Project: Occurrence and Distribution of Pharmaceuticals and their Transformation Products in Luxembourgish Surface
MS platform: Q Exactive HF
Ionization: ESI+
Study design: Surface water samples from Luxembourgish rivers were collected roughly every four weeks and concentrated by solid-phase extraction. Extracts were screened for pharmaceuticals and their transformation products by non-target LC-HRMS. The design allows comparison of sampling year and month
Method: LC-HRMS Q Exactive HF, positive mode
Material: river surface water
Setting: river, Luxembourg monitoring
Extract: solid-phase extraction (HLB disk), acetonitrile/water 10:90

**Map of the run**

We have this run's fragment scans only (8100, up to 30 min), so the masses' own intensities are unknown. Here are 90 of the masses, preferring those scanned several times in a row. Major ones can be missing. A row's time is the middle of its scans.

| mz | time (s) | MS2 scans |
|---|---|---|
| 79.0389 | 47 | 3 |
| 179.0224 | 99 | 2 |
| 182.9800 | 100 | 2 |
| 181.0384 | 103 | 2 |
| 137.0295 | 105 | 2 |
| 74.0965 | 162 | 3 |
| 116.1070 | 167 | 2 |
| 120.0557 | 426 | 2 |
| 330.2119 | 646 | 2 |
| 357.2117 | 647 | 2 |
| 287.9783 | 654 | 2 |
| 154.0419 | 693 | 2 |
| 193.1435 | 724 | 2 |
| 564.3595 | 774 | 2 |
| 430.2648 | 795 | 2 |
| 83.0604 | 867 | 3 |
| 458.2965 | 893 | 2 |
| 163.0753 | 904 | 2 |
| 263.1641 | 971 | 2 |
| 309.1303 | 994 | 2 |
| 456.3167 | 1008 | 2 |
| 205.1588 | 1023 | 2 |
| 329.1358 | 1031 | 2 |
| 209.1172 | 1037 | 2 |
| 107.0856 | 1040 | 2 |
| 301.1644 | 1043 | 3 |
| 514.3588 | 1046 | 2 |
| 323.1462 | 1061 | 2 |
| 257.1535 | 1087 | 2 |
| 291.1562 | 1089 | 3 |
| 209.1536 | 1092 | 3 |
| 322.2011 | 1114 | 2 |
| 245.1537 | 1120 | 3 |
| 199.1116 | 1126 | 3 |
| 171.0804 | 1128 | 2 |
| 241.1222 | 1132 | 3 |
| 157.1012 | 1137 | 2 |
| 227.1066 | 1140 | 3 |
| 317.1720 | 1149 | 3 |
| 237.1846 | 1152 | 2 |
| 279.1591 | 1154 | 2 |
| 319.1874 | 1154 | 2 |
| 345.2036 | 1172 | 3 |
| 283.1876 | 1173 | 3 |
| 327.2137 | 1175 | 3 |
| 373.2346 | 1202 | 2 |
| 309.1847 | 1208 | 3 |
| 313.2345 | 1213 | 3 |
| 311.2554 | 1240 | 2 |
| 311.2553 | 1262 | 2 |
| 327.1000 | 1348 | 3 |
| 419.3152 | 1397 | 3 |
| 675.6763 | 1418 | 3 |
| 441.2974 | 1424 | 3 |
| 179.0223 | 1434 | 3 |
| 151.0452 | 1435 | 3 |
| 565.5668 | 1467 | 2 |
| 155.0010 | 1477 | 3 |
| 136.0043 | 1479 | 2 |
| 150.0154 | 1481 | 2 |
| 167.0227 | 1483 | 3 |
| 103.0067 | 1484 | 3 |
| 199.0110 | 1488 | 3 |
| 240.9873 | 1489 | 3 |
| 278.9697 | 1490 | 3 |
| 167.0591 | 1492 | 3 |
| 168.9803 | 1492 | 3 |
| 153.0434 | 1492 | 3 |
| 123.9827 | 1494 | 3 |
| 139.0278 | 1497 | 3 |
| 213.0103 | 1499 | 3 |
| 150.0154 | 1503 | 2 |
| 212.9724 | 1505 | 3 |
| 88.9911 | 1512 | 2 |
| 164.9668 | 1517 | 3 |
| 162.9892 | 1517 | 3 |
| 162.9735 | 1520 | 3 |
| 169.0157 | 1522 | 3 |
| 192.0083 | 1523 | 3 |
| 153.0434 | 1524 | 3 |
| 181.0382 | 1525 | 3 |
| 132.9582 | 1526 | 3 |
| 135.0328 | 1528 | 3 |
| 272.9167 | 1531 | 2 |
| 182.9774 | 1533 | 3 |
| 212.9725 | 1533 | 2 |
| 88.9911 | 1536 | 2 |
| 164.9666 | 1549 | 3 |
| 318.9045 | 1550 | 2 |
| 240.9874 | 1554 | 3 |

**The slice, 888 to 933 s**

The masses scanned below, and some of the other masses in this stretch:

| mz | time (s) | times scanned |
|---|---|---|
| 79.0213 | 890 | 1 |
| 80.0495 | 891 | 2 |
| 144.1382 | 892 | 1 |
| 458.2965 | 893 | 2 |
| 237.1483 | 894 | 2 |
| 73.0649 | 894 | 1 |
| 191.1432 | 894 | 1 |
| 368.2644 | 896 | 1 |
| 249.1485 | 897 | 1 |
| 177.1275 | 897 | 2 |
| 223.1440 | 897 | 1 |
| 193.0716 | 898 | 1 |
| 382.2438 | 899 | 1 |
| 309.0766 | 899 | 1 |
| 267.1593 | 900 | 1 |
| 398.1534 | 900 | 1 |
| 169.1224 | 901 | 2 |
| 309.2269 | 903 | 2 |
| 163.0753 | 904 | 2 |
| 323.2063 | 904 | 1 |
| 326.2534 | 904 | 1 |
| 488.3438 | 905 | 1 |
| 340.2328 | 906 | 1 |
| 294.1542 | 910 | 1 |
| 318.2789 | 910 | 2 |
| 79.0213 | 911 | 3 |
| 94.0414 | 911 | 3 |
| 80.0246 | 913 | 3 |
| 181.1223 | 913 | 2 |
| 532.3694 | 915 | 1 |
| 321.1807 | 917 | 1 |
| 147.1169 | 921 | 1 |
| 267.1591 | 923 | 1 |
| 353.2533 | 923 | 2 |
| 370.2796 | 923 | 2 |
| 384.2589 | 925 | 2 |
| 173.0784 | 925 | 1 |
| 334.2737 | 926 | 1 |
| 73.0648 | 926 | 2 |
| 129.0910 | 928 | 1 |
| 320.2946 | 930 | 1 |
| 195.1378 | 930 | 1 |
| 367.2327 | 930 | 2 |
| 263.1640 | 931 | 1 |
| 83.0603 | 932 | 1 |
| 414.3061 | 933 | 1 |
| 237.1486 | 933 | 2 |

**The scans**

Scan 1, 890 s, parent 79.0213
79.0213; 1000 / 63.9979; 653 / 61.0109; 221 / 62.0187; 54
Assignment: [M+H]+ of C2H6OS: Dimethyl sulfoxide, C[S+](C)[O-]. Estimated probability 0.90.
Peak formulas, by exact mass:
- 61.0109 = C2H5S+ loss of H2O
- 79.0213 = C2H7OS+ precursor
Chance of each structure for C2H6OS [M+H]+:
- Dimethyl sulfoxide, C[S+](C)[O-]: 90%
- other: 10%

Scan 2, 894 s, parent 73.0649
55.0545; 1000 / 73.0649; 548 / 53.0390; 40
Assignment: C4H9O+; most likely C4H8O as [M+H]+. No structure assigned. Estimated probability 0.95. Class: Organooxygen compounds.
Peak formulas, by exact mass:
- 55.0545 = C4H7+ loss of H2O
- 73.0649 = C4H9O+ precursor
Chance of each structure for C4H8O [M+H]+:
- Butanone, CCC(C)=O: 47%
- 2-methylpropanal, CC(C)C=O: 11%
- other: 42%

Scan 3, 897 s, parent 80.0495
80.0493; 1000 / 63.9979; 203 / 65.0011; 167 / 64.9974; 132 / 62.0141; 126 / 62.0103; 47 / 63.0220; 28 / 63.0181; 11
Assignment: Ion formula probably C5H6N+.

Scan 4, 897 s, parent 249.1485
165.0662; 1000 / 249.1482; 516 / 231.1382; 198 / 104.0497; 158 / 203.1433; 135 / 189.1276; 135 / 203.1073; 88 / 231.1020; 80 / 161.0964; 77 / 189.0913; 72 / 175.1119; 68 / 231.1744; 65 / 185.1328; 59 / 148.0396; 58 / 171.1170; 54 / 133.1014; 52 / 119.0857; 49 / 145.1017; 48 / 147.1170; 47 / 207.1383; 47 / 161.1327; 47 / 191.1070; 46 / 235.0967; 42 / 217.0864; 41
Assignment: C15H21O3+; most likely C15H20O3 as [M+H]+. No structure assigned.

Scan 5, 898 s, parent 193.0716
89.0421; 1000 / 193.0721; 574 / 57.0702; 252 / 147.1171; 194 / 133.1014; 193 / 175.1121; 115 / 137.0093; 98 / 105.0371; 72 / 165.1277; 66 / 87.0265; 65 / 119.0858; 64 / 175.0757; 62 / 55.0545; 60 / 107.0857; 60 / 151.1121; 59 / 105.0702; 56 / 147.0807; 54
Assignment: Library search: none. Ranked ion formulas (unconfirmed): C8H17OS2+ 0.24. By mass alone: 57.0702 C4H9+, 55.0545 C4H7+.

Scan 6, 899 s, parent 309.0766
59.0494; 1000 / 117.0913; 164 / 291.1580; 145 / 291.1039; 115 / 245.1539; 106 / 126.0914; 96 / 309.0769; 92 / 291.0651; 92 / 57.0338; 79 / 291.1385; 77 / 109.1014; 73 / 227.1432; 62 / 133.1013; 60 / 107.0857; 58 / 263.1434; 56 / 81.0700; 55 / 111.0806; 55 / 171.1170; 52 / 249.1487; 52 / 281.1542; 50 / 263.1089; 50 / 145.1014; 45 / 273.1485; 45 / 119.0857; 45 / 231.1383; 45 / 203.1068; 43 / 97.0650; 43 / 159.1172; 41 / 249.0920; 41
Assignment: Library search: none. Ranked ion formulas (unconfirmed): C18H13O5+ 0.52. Under C18H13O5+: fragment formulas: 291.0651 C18H11O4+, 57.0338 C3H5O+.

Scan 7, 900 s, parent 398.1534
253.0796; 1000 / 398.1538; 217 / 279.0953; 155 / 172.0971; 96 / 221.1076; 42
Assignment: Likely O=C(O)COCCN1CCN(C2=Nc3ccccc3Sc3ccccc32)CC1 (C21H23N3O3S, [M+H]+). Estimated probability 0.75.
Peak formulas, by exact mass:
- 172.0971 = C8H14NO3+
- 221.1076 = C15H13N2+
- 253.0796 = C15H13N2S+
- 279.0953 = C17H15N2S+
- 398.1538 = C21H24N3O3S+ precursor
Chance of each structure for C21H23N3O3S [M+H]+:
- O=C(O)COCCN1CCN(C2=Nc3ccccc3Sc3ccccc32)CC1: 75%
- other: 25%

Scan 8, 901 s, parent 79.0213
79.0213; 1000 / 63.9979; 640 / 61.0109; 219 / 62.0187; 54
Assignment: [M+H]+ of C2H6OS: Dimethyl sulfoxide, C[S+](C)[O-]. Estimated probability 0.90.
Peak formulas, by exact mass:
- 61.0109 = C2H5S+ loss of H2O
- 79.0213 = C2H7OS+ precursor
Chance of each structure for C2H6OS [M+H]+:
- Dimethyl sulfoxide, C[S+](C)[O-]: 90%
- other: 10%

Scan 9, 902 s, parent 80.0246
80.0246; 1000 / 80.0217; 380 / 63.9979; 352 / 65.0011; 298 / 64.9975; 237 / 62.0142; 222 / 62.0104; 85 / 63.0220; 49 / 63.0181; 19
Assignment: The ion is C2H7OS+. What was isolated is the M+1 isotope of that ion.

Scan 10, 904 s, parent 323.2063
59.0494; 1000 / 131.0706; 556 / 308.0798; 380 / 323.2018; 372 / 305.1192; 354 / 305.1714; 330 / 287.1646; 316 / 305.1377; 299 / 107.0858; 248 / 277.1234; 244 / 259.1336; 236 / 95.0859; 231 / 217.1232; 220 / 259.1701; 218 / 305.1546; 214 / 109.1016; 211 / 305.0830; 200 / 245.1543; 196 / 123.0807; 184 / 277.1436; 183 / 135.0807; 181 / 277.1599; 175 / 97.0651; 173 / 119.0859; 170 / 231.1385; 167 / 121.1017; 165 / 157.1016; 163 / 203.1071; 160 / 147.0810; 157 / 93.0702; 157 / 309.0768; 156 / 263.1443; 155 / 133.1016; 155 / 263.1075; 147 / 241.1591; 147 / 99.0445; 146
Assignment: The ion is C15H31O7+. This scan alone may not settle the call.

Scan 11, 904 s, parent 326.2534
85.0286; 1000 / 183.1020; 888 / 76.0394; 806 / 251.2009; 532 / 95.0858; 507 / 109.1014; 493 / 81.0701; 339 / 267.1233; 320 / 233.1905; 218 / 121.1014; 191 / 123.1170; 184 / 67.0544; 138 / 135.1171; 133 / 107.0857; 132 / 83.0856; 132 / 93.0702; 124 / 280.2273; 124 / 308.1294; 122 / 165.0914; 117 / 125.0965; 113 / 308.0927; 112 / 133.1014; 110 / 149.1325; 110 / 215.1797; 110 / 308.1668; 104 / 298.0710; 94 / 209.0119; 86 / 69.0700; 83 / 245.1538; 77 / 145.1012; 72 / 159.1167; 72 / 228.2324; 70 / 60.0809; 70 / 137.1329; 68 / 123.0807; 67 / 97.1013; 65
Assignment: The ion is C15H36NO6+. Estimated probability 0.98. Class: Organooxygen compounds. This scan alone may not settle the call.
Peak formulas, by exact mass:
- 67.0544 = C5H7+
- 69.0700 = C5H9+
- 81.0701 = C6H9+
- 83.0856 = C6H11+
- 85.0286 = C4H5O2+
- 93.0702 = C7H9+
- 95.0858 = C7H11+
- 97.1013 = C7H13+
- 107.0857 = C8H11+
- 109.1014 = C8H13+
- 121.1014 = C9H13+
- 123.0807 = C8H11O+
- 123.1170 = C9H15+
- 125.0965 = C8H13O+
- 133.1014 = C10H13+
- 135.1171 = C10H15+
- 137.1329 = C10H17+
- 145.1012 = C11H13+
- 149.1325 = C11H17+
- 159.1167 = C12H15+
- 165.0914 = C10H13O2+
- 228.2324 = C14H30NO+

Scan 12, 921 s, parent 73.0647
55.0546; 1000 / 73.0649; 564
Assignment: C4H9O+; most likely C4H8O as [M+H]+. No structure assigned. Estimated probability 0.95. Class: Organooxygen compounds.
Peak formulas, by exact mass:
- 55.0546 = C4H7+ loss of H2O
- 73.0649 = C4H9O+ precursor
Chance of each structure for C4H8O [M+H]+:
- Butanone, CCC(C)=O: 47%
- 2-methylpropanal, CC(C)C=O: 11%
- other: 42%

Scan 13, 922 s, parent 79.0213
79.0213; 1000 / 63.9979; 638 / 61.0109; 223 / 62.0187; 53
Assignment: [M+H]+ of C2H6OS: Dimethyl sulfoxide, C[S+](C)[O-]. Estimated probability 0.90.
Peak formulas, by exact mass:
- 61.0109 = C2H5S+ loss of H2O
- 79.0213 = C2H7OS+ precursor
Chance of each structure for C2H6OS [M+H]+:
- Dimethyl sulfoxide, C[S+](C)[O-]: 90%
- other: 10%

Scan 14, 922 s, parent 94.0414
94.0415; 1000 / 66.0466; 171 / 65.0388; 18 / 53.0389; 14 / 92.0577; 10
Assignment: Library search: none. No confident formula. Losses from the precursor: CO to 66.0466. By mass alone: 65.0388 C5H5+, 53.0389 C4H5+.

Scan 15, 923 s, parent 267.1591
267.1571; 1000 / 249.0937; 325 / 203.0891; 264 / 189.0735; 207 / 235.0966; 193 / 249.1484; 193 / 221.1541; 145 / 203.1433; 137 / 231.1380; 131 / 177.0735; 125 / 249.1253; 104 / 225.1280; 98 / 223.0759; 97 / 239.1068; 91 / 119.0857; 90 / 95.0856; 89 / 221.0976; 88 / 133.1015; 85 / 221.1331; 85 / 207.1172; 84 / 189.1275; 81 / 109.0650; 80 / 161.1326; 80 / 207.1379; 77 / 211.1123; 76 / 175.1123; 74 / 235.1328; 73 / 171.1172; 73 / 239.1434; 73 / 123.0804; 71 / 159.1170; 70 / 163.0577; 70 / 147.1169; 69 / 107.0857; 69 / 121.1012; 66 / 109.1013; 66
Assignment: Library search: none. No confident formula. Losses from the precursor: H2O to 249.1484, 2 H2O to 231.1380, CH2O2 to 221.1541, CH2O2 + H2O to 203.1433. By mass alone: 161.1326 C12H17+, 159.1170 C12H15+, 147.1169 C11H15+, 133.1015 C10H13+, 123.0804 C8H11O+, 121.1012 C9H13+, 119.0857 C9H11+, 109.1013 C8H13+, 109.0650 C7H9O+, 107.0857 C8H11+, 95.0856 C7H11+.

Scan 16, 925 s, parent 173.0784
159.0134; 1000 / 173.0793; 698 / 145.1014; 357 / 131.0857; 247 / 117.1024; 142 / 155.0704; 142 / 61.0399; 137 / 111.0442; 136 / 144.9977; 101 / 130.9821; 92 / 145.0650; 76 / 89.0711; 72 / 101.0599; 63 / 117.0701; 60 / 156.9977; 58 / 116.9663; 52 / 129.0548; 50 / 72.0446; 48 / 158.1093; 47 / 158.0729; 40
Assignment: Ion formula probably C6H14NaO4+. Another ion of the same compound would help confirm this.

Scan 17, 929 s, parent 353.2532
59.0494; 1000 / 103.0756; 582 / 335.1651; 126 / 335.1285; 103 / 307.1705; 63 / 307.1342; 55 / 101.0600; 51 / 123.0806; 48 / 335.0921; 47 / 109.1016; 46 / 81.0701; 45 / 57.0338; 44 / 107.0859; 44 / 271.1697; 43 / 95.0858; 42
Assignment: Tentatively CC(O)COC(C)COC(C)COC(C)COC(C)COC(C)O or a related isomer (C17H36O7, [M+H]+). Estimated probability 0.51.
Peak formulas, by exact mass:
- 57.0338 = C3H5O+
- 59.0494 = C3H7O+
- 81.0701 = C6H9+
- 95.0858 = C7H11+
- 101.0600 = C5H9O2+
- 103.0756 = C5H11O2+
- 107.0859 = C8H11+
- 109.1016 = C8H13+
- 123.0806 = C8H11O+
Chance of each structure for C17H36O7 [M+H]+:
- CC(O)COC(C)COC(C)COC(C)COC(C)COC(C)O: 8%
- CC(O)COC(C)COC(C)COC(C)COC(C)COCCO (in silico): 8%
- CC(CO)OCC(C)OCC(C)OCC(C)OCC(C)OCCO (in silico): 5%
- other: 79%

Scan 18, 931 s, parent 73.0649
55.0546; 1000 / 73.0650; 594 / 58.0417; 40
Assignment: C4H9O+; most likely C4H8O as [M+H]+. No structure assigned. Estimated probability 0.95.
Peak formulas, by exact mass:
- 55.0546 = C4H7+ loss of H2O
- 73.0650 = C4H9O+ precursor
Chance of each structure for C4H8O [M+H]+:
- Butanone, CCC(C)=O: 29%
- 2-methylpropanal, CC(C)C=O: 11%
- other: 60%

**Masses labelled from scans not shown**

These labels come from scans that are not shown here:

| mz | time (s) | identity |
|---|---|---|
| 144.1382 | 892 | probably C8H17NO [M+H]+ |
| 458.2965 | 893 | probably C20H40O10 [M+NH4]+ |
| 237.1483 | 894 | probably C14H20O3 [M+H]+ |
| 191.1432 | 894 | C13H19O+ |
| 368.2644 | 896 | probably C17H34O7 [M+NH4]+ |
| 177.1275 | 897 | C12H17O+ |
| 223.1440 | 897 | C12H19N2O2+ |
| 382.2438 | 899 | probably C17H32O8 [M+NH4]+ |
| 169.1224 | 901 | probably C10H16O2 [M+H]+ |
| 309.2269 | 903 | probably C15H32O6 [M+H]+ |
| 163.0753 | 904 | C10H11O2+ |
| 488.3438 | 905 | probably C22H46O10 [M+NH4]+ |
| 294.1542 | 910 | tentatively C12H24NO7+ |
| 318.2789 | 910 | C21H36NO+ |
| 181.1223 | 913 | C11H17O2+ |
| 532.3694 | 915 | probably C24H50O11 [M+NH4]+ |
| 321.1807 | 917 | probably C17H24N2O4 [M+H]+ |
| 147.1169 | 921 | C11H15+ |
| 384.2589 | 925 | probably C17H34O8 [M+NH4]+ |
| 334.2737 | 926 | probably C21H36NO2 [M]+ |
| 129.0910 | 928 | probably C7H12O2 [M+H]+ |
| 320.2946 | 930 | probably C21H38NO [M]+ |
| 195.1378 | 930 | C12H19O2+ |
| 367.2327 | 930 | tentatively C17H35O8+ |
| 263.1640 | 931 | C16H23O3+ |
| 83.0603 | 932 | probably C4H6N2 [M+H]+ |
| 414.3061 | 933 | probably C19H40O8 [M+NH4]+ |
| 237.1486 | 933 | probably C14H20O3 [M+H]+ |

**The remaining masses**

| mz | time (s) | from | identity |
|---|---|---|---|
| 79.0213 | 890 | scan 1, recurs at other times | Dimethyl sulfoxide, C2H6OS [M+H]+, usually a lab contaminant (perhaps background, or a peak's tail) |
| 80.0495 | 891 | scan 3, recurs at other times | tentatively C5H6N+ (perhaps background, or a peak's tail) |
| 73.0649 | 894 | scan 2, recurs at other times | probably C4H8O [M+H]+ (perhaps background, or a peak's tail) |
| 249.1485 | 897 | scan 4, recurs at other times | probably C15H20O3 [M+H]+ (perhaps background, or a peak's tail) |
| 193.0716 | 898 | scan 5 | no label |
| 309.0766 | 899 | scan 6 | no label |
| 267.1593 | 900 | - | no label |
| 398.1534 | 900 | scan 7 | likely O=C(O)COCCN1CCN(C2=Nc3ccccc3Sc3ccccc32)CC1, C21H23N3O3S [M+H]+ |
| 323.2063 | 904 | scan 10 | probably C15H31O7+ |
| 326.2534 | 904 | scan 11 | probably C15H36NO6+ |
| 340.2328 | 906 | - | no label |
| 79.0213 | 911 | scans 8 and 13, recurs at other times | Dimethyl sulfoxide, C2H6OS [M+H]+, usually a lab contaminant (perhaps background, or a peak's tail) |
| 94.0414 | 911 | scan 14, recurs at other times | no label (perhaps background, or a peak's tail) |
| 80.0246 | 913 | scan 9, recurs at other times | perhaps an isotope peak of C2H7OS+ (perhaps background, or a peak's tail) |
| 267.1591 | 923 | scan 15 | no label |
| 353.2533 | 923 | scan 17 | tentatively CC(O)COC(C)COC(C)COC(C)COC(C)COC(C)O or an isomer, C17H36O7 [M+H]+, usually a lab contaminant |
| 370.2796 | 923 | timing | probably [M+NH4]+ of the molecule that gives 353.2533 (tentatively CC(O)COC(C)COC(C)COC(C)COC(C)COC(C)O or an isomer), usually a lab contaminant |
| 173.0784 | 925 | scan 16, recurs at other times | tentatively C6H14NaO4+ (perhaps background, or a peak's tail) |
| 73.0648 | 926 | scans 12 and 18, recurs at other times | probably C4H8O [M+H]+ (perhaps background, or a peak's tail) |

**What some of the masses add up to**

- At 923 s, 2 masses probably come from one molecule, tentatively CC(O)COC(C)COC(C)COC(C)COC(C)COC(C)O or an isomer (C17H36O7), usually a lab contaminant: 353.2533 [M+H]+ and 370.2796 [M+NH4]+.